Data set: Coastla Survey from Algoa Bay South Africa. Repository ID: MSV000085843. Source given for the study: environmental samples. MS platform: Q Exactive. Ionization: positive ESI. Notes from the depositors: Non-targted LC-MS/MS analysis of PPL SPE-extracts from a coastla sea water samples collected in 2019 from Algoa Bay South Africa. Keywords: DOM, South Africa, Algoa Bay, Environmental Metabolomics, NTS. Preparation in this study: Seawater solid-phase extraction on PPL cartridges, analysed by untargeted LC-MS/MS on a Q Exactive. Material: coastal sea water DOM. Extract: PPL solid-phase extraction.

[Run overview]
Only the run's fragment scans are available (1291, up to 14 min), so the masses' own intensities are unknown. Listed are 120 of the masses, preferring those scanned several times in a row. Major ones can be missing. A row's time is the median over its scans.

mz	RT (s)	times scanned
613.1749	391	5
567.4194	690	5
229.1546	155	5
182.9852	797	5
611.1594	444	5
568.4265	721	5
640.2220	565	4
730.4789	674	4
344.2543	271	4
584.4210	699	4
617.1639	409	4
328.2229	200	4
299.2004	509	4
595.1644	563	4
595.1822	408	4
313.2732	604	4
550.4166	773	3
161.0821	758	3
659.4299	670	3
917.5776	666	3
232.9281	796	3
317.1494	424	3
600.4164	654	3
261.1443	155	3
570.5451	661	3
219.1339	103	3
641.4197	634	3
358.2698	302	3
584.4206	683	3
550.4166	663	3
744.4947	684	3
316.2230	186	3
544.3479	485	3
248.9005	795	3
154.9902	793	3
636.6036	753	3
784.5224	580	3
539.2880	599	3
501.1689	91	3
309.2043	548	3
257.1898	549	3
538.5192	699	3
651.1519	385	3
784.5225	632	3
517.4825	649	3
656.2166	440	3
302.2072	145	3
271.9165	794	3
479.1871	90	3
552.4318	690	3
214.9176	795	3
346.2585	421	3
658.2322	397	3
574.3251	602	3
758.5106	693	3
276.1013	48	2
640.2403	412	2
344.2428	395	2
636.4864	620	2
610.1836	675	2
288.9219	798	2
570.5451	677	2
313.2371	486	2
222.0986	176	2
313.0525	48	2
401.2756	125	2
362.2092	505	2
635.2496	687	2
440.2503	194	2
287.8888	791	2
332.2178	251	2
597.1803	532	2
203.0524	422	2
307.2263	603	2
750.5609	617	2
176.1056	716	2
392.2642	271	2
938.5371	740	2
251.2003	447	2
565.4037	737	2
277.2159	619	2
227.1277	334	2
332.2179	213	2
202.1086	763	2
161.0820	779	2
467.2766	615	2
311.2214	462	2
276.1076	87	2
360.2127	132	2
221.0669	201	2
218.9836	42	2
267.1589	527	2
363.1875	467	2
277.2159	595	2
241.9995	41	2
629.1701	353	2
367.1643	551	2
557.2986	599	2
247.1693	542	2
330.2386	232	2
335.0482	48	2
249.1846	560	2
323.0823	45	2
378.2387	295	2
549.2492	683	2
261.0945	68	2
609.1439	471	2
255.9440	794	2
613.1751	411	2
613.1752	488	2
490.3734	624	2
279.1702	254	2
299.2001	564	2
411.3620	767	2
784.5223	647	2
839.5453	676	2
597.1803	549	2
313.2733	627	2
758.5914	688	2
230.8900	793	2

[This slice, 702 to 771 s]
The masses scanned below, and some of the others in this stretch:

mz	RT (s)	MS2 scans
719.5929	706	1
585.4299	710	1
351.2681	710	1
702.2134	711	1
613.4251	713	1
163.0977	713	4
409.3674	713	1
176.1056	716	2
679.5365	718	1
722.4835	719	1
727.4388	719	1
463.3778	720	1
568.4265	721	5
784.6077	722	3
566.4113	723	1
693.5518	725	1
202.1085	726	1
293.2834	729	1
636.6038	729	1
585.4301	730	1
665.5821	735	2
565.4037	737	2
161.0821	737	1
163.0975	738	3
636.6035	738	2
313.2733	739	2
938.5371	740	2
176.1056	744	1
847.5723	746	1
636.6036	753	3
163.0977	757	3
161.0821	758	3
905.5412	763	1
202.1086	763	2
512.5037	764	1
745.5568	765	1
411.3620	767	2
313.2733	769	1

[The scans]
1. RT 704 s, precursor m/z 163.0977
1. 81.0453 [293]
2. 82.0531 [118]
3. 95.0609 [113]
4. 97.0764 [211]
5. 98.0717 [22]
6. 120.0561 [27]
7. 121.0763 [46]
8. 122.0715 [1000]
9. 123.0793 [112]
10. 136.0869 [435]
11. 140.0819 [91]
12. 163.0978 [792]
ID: Composition C8H11N4+; not identified further.
Peak assignments:
- 81.0453 C4H5N2+ (loss of C4H6N2)
- 95.0609 C5H7N2+ (loss of C3H4N2)
- 97.0764 C5H9N2+ (loss of C3H2N2)
- 121.0763 C7H9N2+ (loss of CH2N2)
- 122.0715 C6H8N3+ (loss of C2H3N)
- 123.0793 C6H9N3+•
- 136.0869 C7H10N3+ (loss of HCN)
- 163.0978 C8H11N4+ precursor

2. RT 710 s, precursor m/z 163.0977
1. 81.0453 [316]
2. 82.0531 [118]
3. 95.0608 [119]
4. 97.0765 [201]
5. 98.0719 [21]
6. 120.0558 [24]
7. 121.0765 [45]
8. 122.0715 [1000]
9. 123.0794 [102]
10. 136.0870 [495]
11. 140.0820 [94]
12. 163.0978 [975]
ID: Composition C8H11N4+; not identified further.
Peak assignments:
- 81.0453 C4H5N2+ (loss of C4H6N2)
- 95.0608 C5H7N2+ (loss of C3H4N2)
- 97.0765 C5H9N2+ (loss of C3H2N2)
- 121.0765 C7H9N2+ (loss of CH2N2)
- 122.0715 C6H8N3+ (loss of C2H3N)
- 123.0794 C6H9N3+•
- 136.0870 C7H10N3+ (loss of HCN)
- 163.0978 C8H11N4+ precursor

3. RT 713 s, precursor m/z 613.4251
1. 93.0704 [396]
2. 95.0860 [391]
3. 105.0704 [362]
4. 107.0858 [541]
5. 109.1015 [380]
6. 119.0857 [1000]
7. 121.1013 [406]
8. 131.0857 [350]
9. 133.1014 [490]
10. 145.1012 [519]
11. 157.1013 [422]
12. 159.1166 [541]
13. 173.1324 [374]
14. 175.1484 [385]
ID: Tentative composition C41H57O4+.
Peak assignments:
- 93.0704 C7H9+
- 95.0860 C7H11+
- 105.0704 C8H9+
- 107.0858 C8H11+
- 109.1015 C8H13+
- 119.0857 C9H11+
- 121.1013 C9H13+
- 131.0857 C10H11+
- 133.1014 C10H13+
- 145.1012 C11H13+
- 157.1013 C12H13+
- 159.1166 C12H15+
- 173.1324 C13H17+
- 175.1484 C13H19+

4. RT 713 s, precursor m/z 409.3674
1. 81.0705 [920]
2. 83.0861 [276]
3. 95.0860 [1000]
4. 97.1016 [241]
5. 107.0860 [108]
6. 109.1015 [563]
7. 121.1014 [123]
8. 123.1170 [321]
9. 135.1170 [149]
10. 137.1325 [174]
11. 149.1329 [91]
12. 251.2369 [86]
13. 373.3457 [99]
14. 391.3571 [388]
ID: Composition C26H49O3+; not identified further.
Peak assignments:
- 81.0705 C6H9+
- 83.0861 C6H11+
- 95.0860 C7H11+
- 97.1016 C7H13+
- 107.0860 C8H11+
- 109.1015 C8H13+
- 121.1014 C9H13+
- 123.1170 C9H15+
- 135.1170 C10H15+
- 137.1325 C10H17+
- 149.1329 C11H17+
- 251.2369 C17H31O+ (loss of C9H18O2)
- 391.3571 C26H47O2+ (loss of H2O)

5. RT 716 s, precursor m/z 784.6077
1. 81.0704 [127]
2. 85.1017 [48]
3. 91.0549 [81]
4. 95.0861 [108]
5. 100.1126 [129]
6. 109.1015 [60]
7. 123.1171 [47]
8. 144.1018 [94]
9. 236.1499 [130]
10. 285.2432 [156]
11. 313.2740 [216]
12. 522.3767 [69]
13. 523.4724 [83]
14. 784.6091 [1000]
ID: Fragments are those of a DGTS or DGTA betaine lipid. Mass fits DGTS 38:6, C48H81NO7, as [M+H]+. Only the total of carbons and double bonds is known.
Peak assignments:
- 81.0704 C6H9+
- 85.1017 C6H13+
- 91.0549 C7H7+
- 95.0861 C7H11+
- 100.1126 C6H14N+
- 109.1015 C8H13+
- 123.1171 C9H15+
- 144.1018 C7H14NO2+
- 236.1499 C10H22NO5+
- 285.2432 C17H33O3+
- 313.2740 C19H37O3+
- 523.4724 C33H63O4+
- 784.6091 C48H82NO7+ precursor

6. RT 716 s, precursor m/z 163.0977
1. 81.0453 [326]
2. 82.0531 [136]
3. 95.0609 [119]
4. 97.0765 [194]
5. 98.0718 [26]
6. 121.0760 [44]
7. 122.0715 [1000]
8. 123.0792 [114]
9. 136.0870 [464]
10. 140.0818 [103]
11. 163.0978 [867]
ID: Composition C8H11N4+; not identified further.
Peak assignments:
- 81.0453 C4H5N2+ (loss of C4H6N2)
- 95.0609 C5H7N2+ (loss of C3H4N2)
- 97.0765 C5H9N2+ (loss of C3H2N2)
- 121.0760 C7H9N2+ (loss of CH2N2)
- 122.0715 C6H8N3+ (loss of C2H3N)
- 123.0792 C6H9N3+•
- 136.0870 C7H10N3+ (loss of HCN)
- 163.0978 C8H11N4+ precursor

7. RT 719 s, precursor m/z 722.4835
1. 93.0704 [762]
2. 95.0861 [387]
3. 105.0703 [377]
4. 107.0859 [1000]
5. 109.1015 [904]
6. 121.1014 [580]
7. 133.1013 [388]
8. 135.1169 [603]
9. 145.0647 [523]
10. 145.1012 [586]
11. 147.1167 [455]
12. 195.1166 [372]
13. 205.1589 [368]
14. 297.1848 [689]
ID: C40H68NO10+; most likely C40H64O10 as [M+NH4]+. No structure assigned.
Peak assignments:
- 93.0704 C7H9+
- 95.0861 C7H11+
- 105.0703 C8H9+
- 107.0859 C8H11+
- 109.1015 C8H13+
- 121.1014 C9H13+
- 133.1013 C10H13+
- 135.1169 C10H15+
- 145.0647 C10H9O+
- 145.1012 C11H13+
- 147.1167 C11H15+
- 195.1166 C15H15+
- 205.1589 C14H21O+
- 297.1848 C20H25O2+

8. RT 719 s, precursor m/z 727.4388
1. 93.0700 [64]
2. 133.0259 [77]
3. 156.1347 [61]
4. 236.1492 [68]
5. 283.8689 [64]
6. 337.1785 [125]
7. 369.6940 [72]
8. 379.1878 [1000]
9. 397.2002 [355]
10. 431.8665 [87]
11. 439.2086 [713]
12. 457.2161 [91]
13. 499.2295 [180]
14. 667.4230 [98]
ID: Appears at about the same time as scan 7, and the two masses fit one molecule, C40H64O10, as [M+NH4]+ there and [M+Na]+ here. The ion is then C40H64NaO10+.
Peak assignments:
- 93.0700 C7H9+
- 133.0259 C6H6NaO2+
- 337.1785 C20H26NaO3+
- 379.1878 C22H28NaO4+
- 439.2086 C24H32NaO6+
- 499.2295 C26H36NaO8+
- 667.4230 C40H59O8+

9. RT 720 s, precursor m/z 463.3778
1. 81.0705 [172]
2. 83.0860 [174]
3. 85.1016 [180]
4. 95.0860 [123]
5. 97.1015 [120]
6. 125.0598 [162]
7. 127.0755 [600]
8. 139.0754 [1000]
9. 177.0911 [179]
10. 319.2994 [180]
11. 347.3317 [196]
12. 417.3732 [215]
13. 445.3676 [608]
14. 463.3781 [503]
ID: Composition C29H51O4+; not identified further.
Peak assignments:
- 81.0705 C6H9+
- 83.0860 C6H11+
- 85.1016 C6H13+
- 95.0860 C7H11+
- 97.1015 C7H13+
- 125.0598 C7H9O2+
- 127.0755 C7H11O2+
- 139.0754 C8H11O2+
- 177.0911 C11H13O2+
- 319.2994 C22H39O+ (loss of C7H12O3)
- 347.3317 C24H43O+ (loss of C5H8O3)
- 417.3732 C28H49O2+ (loss of CH2O2)
- 445.3676 C29H49O3+ (loss of H2O)
- 463.3781 C29H51O4+ precursor

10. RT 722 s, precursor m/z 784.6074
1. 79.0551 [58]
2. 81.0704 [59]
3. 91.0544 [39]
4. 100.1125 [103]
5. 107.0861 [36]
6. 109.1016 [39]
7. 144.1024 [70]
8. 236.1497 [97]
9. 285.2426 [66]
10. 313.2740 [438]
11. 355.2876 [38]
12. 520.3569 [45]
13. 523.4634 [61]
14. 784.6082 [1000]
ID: DGTS 38:6, C48H81NO7, [M+H]+; DGTS or DGTA betaine lipid by its class-specific fragments. Only the total of carbons and double bonds is known.
Peak assignments:
- 79.0551 C6H7+
- 81.0704 C6H9+
- 91.0544 C7H7+
- 100.1125 C6H14N+
- 107.0861 C8H11+
- 109.1016 C8H13+
- 144.1024 C7H14NO2+
- 236.1497 C10H22NO5+
- 285.2426 C17H33O3+
- 313.2740 C19H37O3+
- 784.6082 C48H82NO7+ precursor

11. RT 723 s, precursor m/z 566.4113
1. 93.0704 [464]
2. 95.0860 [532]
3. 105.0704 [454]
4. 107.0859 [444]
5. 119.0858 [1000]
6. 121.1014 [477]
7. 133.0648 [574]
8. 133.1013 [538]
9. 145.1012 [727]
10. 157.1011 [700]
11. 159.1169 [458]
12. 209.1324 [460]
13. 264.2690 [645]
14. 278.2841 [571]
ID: Small ions: 159.1169 C12H15+, 157.1011 C12H13+, 145.1012 C11H13+, 133.1013 C10H13+, 121.1014 C9H13+, 119.0858 C9H11+, 107.0859 C8H11+, 105.0704 C8H9+, 95.0860 C7H11+, 93.0704 C7H9+.

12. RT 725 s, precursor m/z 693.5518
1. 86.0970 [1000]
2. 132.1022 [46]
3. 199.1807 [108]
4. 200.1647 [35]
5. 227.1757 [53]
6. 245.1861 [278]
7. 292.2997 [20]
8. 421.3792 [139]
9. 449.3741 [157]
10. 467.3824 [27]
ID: C39H73N4O6+; most likely C39H72N4O6 as [M+H]+. No structure assigned. Class: Peptidomimetics.
Peak assignments:
- 86.0970 C5H12N+
- 132.1022 C6H14NO2+
- 199.1807 C11H23N2O+
- 227.1757 C12H23N2O2+
- 245.1861 C12H25N2O3+
- 421.3792 C26H49N2O2+
- 449.3741 C27H49N2O3+

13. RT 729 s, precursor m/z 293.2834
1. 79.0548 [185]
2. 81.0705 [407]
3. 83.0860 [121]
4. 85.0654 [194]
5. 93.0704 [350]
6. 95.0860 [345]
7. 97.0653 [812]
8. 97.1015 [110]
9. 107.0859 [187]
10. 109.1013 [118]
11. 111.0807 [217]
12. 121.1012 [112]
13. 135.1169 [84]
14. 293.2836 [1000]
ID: C20H37O+; most likely C20H36O as [M+H]+. No structure assigned.
Peak assignments:
- 79.0548 C6H7+
- 81.0705 C6H9+
- 83.0860 C6H11+
- 85.0654 C5H9O+
- 93.0704 C7H9+
- 95.0860 C7H11+ (loss of C13H26O)
- 97.0653 C6H9O+ (loss of C14H28)
- 97.1015 C7H13+ (loss of C13H24O)
- 107.0859 C8H11+ (loss of C12H26O)
- 109.1013 C8H13+ (loss of C12H24O)
- 111.0807 C7H11O+ (loss of C13H26)
- 121.1012 C9H13+ (loss of C11H24O)
- 135.1169 C10H15+ (loss of C10H22O)
- 293.2836 C20H37O+ precursor

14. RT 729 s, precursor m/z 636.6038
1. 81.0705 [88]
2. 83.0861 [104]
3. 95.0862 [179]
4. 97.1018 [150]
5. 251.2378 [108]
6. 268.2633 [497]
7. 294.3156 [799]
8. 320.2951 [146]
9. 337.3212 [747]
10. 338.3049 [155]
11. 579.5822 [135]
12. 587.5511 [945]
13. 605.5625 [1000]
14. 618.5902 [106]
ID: Formula only (level 4): C39H77N3O3, [M+H]+.
Peak assignments:
- 81.0705 C6H9+
- 83.0861 C6H11+
- 95.0862 C7H11+
- 97.1018 C7H13+
- 251.2378 C17H31O+
- 268.2633 C17H34NO+
- 294.3156 C20H40N+
- 320.2951 C21H38NO+
- 337.3212 C21H41N2O+
- 338.3049 C21H40NO2+
- 579.5822 C37H75N2O2+ (loss of C2H3NO)
- 587.5511 C38H71N2O2+
- 605.5625 C38H73N2O3+ (loss of CH5N)

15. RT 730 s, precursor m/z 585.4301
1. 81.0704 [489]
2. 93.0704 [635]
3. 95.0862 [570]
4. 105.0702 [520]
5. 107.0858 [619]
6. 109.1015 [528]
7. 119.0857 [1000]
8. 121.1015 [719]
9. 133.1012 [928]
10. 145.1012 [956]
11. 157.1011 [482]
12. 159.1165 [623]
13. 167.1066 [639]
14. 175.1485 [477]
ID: Level 3: C40H56O3 | [M+H]+ | Antheraxanthin or isomer | CC(C=CC=C(C)C=CC1=C(C)CC(O)CC1(C)C)=CC=CC=C(C)C=CC=C(C)C=CC12OC1(C)CC(O)CC2(C)C. Class: Lipids and lipid-like molecules / Prenol lipids.
Peak assignments:
- 93.0704 C7H9+
- 95.0862 C7H11+
- 105.0702 C8H9+
- 107.0858 C8H11+
- 109.1015 C8H13+
- 119.0857 C9H11+
- 121.1015 C9H13+
- 133.1012 C10H13+
- 145.1012 C11H13+
- 157.1011 C12H13+
- 159.1165 C12H15+
- 175.1485 C13H19+

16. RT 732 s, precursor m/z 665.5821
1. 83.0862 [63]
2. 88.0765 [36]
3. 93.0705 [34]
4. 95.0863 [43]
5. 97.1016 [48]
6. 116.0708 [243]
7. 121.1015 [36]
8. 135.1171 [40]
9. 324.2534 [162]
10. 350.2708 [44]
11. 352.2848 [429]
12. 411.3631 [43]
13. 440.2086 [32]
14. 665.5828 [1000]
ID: Tentative composition C40H77N2O5+.
Ranked candidates for C40H76N2O5 [M+H]+:
- 15% CCCCCCC=CCCCCCCCC(=O)OC(CCCCCCCCCC)CCCCCCCC(=O)NC(CCCN)C(=O)O
- 8% CCCCCCCCCCCCCC(CC(=O)NC(CCCN)C(=O)O)OC(=O)CCCCCCCCCC1CC1CCCCCC
- 6% CCCCCCCCCC=CCCCCCCCC(=O)OC(CCCCCCCC)CCCCCCC(=O)NC(CCCN)C(=O)O
- 71% none of these
Peak assignments:
- 83.0862 C6H11+
- 88.0765 C4H10NO+
- 93.0705 C7H9+
- 95.0863 C7H11+
- 97.1016 C7H13+
- 116.0708 C5H10NO2+
- 121.1015 C9H13+
- 135.1171 C10H15+
- 324.2534 C19H34NO3+
- 352.2848 C21H38NO3+
- 665.5828 C40H77N2O5+ precursor

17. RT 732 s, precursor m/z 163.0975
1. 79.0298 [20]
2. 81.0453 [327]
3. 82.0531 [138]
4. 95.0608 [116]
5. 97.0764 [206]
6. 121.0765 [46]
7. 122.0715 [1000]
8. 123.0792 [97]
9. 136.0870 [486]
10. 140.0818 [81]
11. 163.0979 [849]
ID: Composition C8H11N4+; not identified further.
Peak assignments:
- 81.0453 C4H5N2+ (loss of C4H6N2)
- 95.0608 C5H7N2+ (loss of C3H4N2)
- 97.0764 C5H9N2+ (loss of C3H2N2)
- 121.0765 C7H9N2+ (loss of CH2N2)
- 122.0715 C6H8N3+ (loss of C2H3N)
- 136.0870 C7H10N3+ (loss of HCN)
- 163.0979 C8H11N4+ precursor

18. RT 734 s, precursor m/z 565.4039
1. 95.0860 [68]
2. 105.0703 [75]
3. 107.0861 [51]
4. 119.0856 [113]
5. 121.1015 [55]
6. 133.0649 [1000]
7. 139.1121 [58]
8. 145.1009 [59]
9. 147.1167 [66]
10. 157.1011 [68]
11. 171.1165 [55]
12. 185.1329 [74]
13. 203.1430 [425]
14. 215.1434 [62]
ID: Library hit: Canthaxanthin (Euglenanone); C40H52O2; [M+H]+; CC(C=CC=C(C)C=CC1=C(C)C(=O)CCC1(C)C)=CC=CC=C(C)C=CC=C(C)C=CC1=C(C)C(=O)CCC1(C)C. Belongs to Lipids and lipid-like molecules / Prenol lipids.
Peak assignments:
- 95.0860 C7H11+
- 105.0703 C8H9+
- 107.0861 C8H11+
- 119.0856 C9H11+
- 121.1015 C9H13+
- 133.0649 C9H9O+
- 139.1121 C9H15O+ from *C1=C(C)C(=O)CCC1(C)C
- 145.1009 C11H13+
- 147.1167 C11H15+
- 157.1011 C12H13+
- 171.1165 C13H15+
- 185.1329 C14H17+
- 203.1430 C14H19O+ from *C=C(C)C=CC1=C(C)C(=O)CCC1(C)C
- 215.1434 C15H19O+

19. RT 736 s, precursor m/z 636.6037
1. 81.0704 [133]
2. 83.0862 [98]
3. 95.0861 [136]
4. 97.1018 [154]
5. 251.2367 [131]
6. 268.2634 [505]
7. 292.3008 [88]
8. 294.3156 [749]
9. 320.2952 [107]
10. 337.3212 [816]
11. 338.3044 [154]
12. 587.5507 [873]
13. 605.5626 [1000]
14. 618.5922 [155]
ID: Formula only (level 4): C39H77N3O3, [M+H]+.
Peak assignments:
- 81.0704 C6H9+
- 83.0862 C6H11+
- 95.0861 C7H11+
- 97.1018 C7H13+
- 251.2367 C17H31O+
- 268.2634 C17H34NO+
- 292.3008 C20H38N+
- 294.3156 C20H40N+
- 320.2952 C21H38NO+
- 337.3212 C21H41N2O+
- 587.5507 C38H71N2O2+
- 605.5626 C38H73N2O3+ (loss of CH5N)
- 618.5922 C39H76N3O2+ (loss of H2O)

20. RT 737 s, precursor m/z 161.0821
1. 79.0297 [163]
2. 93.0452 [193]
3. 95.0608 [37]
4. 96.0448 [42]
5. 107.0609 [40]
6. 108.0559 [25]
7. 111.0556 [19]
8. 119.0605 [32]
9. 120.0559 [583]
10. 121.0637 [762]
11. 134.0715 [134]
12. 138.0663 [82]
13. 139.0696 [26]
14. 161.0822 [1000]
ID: Composition C8H9N4+; not identified further.
Peak assignments:
- 79.0297 C4H3N2+ (loss of C4H6N2)
- 93.0452 C5H5N2+ (loss of C3H4N2)
- 95.0608 C5H7N2+ (loss of C3H2N2)
- 107.0609 C6H7N2+ (loss of C2H2N2)
- 119.0605 C7H7N2+ (loss of CH2N2)
- 120.0559 C6H6N3+ (loss of C2H3N)
- 121.0637 C6H7N3+•
- 134.0715 C7H8N3+ (loss of HCN)
- 161.0822 C8H9N4+ precursor

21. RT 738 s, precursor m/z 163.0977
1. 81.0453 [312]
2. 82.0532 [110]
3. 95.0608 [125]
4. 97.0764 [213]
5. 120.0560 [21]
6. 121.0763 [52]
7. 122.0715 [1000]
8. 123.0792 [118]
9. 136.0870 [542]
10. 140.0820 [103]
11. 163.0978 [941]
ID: Composition C8H11N4+; not identified further.
Peak assignments:
- 81.0453 C4H5N2+ (loss of C4H6N2)
- 95.0608 C5H7N2+ (loss of C3H4N2)
- 97.0764 C5H9N2+ (loss of C3H2N2)
- 121.0763 C7H9N2+ (loss of CH2N2)
- 122.0715 C6H8N3+ (loss of C2H3N)
- 123.0792 C6H9N3+•
- 136.0870 C7H10N3+ (loss of HCN)
- 163.0978 C8H11N4+ precursor

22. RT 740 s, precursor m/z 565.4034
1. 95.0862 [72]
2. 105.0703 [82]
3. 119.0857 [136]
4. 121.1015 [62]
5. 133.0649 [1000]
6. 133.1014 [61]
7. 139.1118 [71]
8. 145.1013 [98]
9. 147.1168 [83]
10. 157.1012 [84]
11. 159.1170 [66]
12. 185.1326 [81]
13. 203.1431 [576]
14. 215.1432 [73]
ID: [M+H]+, C40H52O2, C(=CC1=C(C)C(=O)CCC1(C)C)C(C)=CC=CC(C)=CC=CC=C(C)C=CC=C(C)C=CC1=C(C)C(=O)CCC1(C)C, Canthaxanthin (Euglenanone) [level 2]. Compound class: Lipids and lipid-like molecules > Prenol lipids.
Peak assignments:
- 95.0862 C7H11+
- 105.0703 C8H9+
- 119.0857 C9H11+
- 121.1015 C9H13+
- 133.0649 C9H9O+
- 133.1014 C10H13+
- 139.1118 C9H15O+ from *C1=C(C)C(=O)CCC1(C)C
- 145.1013 C11H13+
- 147.1168 C11H15+
- 157.1012 C12H13+
- 159.1170 C12H15+
- 185.1326 C14H17+
- 203.1431 C14H19O+ from *C=C(C)C=CC1=C(C)C(=O)CCC1(C)C
- 215.1432 C15H19O+

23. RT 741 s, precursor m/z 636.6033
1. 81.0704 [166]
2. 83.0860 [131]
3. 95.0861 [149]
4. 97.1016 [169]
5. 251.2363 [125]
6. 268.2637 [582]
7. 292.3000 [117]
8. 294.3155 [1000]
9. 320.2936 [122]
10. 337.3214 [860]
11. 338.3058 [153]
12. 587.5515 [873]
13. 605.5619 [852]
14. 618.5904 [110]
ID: Formula C39H77N3O3 ([M+H]+), rings plus double bonds: 3. No structure assigned.
Peak assignments:
- 81.0704 C6H9+
- 83.0860 C6H11+
- 95.0861 C7H11+
- 97.1016 C7H13+
- 268.2637 C17H34NO+
- 292.3000 C20H38N+
- 294.3155 C20H40N+
- 337.3214 C21H41N2O+
- 338.3058 C21H40NO2+
- 587.5515 C38H71N2O2+
- 605.5619 C38H73N2O3+ (loss of CH5N)

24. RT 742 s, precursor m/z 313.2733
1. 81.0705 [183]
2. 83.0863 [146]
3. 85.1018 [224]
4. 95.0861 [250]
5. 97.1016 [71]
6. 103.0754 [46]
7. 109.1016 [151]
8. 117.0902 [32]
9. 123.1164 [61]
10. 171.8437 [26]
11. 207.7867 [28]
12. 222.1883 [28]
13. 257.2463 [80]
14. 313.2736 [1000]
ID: Likely the lipid MG 16:0 (C19H38O4, [M+H-H2O]+).
Peak assignments:
- 81.0705 C6H9+
- 83.0863 C6H11+
- 85.1018 C6H13+
- 95.0861 C7H11+
- 97.1016 C7H13+
- 103.0754 C5H11O2+
- 109.1016 C8H13+
- 117.0902 C6H13O2+ (loss of C13H24O)
- 123.1164 C9H15+ (loss of C10H22O3)
- 313.2736 C19H37O3+ precursor

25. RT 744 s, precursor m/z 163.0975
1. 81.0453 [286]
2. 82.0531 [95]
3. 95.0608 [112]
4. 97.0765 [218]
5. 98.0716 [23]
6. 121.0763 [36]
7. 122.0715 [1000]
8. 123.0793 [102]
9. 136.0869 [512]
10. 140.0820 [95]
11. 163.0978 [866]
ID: Composition C8H11N4+; not identified further.
Peak assignments:
- 81.0453 C4H5N2+ (loss of C4H6N2)
- 95.0608 C5H7N2+ (loss of C3H4N2)
- 97.0765 C5H9N2+ (loss of C3H2N2)
- 122.0715 C6H8N3+ (loss of C2H3N)
- 123.0793 C6H9N3+•
- 136.0869 C7H10N3+ (loss of HCN)
- 163.0978 C8H11N4+ precursor

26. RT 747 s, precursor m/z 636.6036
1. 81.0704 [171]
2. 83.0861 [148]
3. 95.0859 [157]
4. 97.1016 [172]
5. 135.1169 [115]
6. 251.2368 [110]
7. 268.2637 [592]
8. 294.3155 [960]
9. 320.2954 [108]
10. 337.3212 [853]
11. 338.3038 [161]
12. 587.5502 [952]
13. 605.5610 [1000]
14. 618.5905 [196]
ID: Ion C39H78N3O3+; neutral C39H77N3O3, RDBE 3; structure open.
Peak assignments:
- 81.0704 C6H9+
- 83.0861 C6H11+
- 95.0859 C7H11+
- 97.1016 C7H13+
- 135.1169 C10H15+
- 251.2368 C17H31O+
- 268.2637 C17H34NO+
- 294.3155 C20H40N+
- 320.2954 C21H38NO+
- 337.3212 C21H41N2O+
- 587.5502 C38H71N2O2+
- 605.5610 C38H73N2O3+ (loss of CH5N)

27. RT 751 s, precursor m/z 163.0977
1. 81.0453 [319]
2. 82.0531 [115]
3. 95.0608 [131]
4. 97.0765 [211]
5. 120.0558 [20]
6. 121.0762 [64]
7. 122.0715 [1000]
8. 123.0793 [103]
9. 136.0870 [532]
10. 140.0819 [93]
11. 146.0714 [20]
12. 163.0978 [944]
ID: Composition C8H11N4+; not identified further.
Peak assignments:
- 81.0453 C4H5N2+ (loss of C4H6N2)
- 95.0608 C5H7N2+ (loss of C3H4N2)
- 97.0765 C5H9N2+ (loss of C3H2N2)
- 121.0762 C7H9N2+ (loss of CH2N2)
- 122.0715 C6H8N3+ (loss of C2H3N)
- 123.0793 C6H9N3+•
- 136.0870 C7H10N3+ (loss of HCN)
- 163.0978 C8H11N4+ precursor

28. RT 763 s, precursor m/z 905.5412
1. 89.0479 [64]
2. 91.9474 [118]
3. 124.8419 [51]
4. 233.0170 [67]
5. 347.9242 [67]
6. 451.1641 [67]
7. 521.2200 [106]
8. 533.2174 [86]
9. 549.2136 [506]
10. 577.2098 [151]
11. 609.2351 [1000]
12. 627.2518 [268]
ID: Tentative composition C54H73N4O8+.
Peak assignments:
- 521.2200 C31H29N4O4+
- 549.2136 C32H29N4O5+
- 577.2098 C33H29N4O6+
- 609.2351 C34H33N4O7+

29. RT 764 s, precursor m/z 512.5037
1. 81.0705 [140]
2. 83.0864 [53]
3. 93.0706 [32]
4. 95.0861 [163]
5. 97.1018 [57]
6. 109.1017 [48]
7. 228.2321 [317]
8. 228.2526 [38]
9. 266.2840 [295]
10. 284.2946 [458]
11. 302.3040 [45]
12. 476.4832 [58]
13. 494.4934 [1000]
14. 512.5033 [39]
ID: Cer 32:0;O2, C32H65NO3, [M+H]+ (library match). Only the total of carbons and double bonds is known. (ceramide).
Peak assignments:
- 95.0861 C7H11+
- 97.1018 C7H13+
- 109.1017 C8H13+
- 228.2321 C14H30NO+
- 266.2840 C18H36N+
- 284.2946 C18H38NO+
- 476.4832 C32H62NO+ (loss of 2 H2O)
- 494.4934 C32H64NO2+ (loss of H2O)
- 512.5033 C32H66NO3+ precursor

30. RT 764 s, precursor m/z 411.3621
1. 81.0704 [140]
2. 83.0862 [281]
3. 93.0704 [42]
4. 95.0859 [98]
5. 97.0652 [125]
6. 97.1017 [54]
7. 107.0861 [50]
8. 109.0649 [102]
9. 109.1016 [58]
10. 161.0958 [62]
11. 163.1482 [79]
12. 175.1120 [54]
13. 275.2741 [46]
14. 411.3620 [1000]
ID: C29H47O+; most likely C29H46O as [M+H]+. No structure assigned. Class: Steroids and steroid derivatives.
Ranked candidates for C29H46O [M+H]+:
- 49% Stigmasta-4,22-dien-3-one, CCC(C=CC(C)C1CCC2C3CCC4=CC(=O)CCC4(C)C3CCC12C)C(C)C
- 51% none of these
Peak assignments:
- 81.0704 C6H9+
- 83.0862 C6H11+
- 93.0704 C7H9+
- 95.0859 C7H11+
- 97.0652 C6H9O+
- 97.1017 C7H13+
- 107.0861 C8H11+
- 109.0649 C7H9O+
- 109.1016 C8H13+
- 161.0958 C11H13O+
- 163.1482 C12H19+
- 175.1120 C12H15O+
- 275.2741 C20H35+ (loss of C9H12O)
- 411.3620 C29H47O+ precursor

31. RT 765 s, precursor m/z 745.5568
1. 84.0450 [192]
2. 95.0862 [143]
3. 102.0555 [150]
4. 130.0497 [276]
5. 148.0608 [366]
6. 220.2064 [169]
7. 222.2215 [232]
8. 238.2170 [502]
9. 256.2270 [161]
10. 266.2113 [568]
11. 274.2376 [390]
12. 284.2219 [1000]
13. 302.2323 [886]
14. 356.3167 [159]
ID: Formula candidates: C40H77N2O10+ 0.28. Small ions: 148.0608 C5H10NO4+, 130.0497 C5H8NO3+, 102.0555 C4H8NO2+, 95.0862 C7H11+, 84.0450 C4H6NO+. Commonly read as 84.0450 (glutamate or glutamine fragment), though other structures fit.

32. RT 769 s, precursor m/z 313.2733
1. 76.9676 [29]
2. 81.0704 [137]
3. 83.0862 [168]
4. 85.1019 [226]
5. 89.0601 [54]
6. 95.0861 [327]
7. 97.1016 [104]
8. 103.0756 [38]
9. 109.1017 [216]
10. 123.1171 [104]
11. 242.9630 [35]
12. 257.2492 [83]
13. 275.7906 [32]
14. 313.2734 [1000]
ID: Likely the lipid MG 16:0 (C19H38O4, [M+H-H2O]+).
Peak assignments:
- 81.0704 C6H9+
- 83.0862 C6H11+
- 85.1019 C6H13+
- 95.0861 C7H11+
- 97.1016 C7H13+
- 103.0756 C5H11O2+
- 109.1017 C8H13+
- 123.1171 C9H15+ (loss of C10H22O3)
- 313.2734 C19H37O3+ precursor

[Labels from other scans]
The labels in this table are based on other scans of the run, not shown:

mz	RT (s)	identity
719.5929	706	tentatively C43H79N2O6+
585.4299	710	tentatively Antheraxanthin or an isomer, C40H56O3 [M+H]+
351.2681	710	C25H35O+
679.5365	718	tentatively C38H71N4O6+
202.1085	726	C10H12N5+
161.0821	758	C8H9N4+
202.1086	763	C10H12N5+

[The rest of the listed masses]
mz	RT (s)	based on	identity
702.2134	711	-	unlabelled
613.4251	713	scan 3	tentatively C41H57O4+
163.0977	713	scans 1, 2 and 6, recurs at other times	C8H11N4+ (perhaps background, or a peak's tail)
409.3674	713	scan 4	C26H49O3+
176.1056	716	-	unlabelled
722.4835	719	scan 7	probably C40H64O10 [M+NH4]+
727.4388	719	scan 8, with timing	probably [M+Na]+ of the molecule that gives 722.4835 (C40H64O10)
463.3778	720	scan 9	C29H51O4+
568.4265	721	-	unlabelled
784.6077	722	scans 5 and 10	DGTS 38:6, C48H81NO7 [M+H]+
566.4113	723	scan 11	unlabelled
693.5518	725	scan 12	probably C39H72N4O6 [M+H]+
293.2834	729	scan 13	probably C20H36O [M+H]+
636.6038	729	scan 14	probably C39H77N3O3 [M+H]+
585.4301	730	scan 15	tentatively Antheraxanthin or an isomer, C40H56O3 [M+H]+
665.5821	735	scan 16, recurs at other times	tentatively C40H77N2O5+ (perhaps background, or a peak's tail)
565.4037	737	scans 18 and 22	putatively Canthaxanthin (Euglenanone), C40H52O2 [M+H]+
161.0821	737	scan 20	C8H9N4+
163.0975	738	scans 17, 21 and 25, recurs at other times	C8H11N4+ (perhaps background, or a peak's tail)
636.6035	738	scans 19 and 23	probably C39H77N3O3 [M+H]+
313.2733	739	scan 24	likely MG 16:0, C19H38O4 [M+H-H2O]+
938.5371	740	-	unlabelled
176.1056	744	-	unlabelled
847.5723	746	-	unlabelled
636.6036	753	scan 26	C39H78N3O3+
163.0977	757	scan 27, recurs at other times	C8H11N4+ (perhaps background, or a peak's tail)
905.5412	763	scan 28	tentatively C54H73N4O8+
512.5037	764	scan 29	putatively Cer 32:0;O2, C32H65NO3 [M+H]+
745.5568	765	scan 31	unlabelled
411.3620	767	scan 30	probably C29H46O [M+H]+
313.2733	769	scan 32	likely MG 16:0, C19H38O4 [M+H-H2O]+

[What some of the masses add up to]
- At 719 s, 2 masses probably come from one molecule, C40H64O10: 722.4835 [M+NH4]+ and 727.4388 [M+Na]+.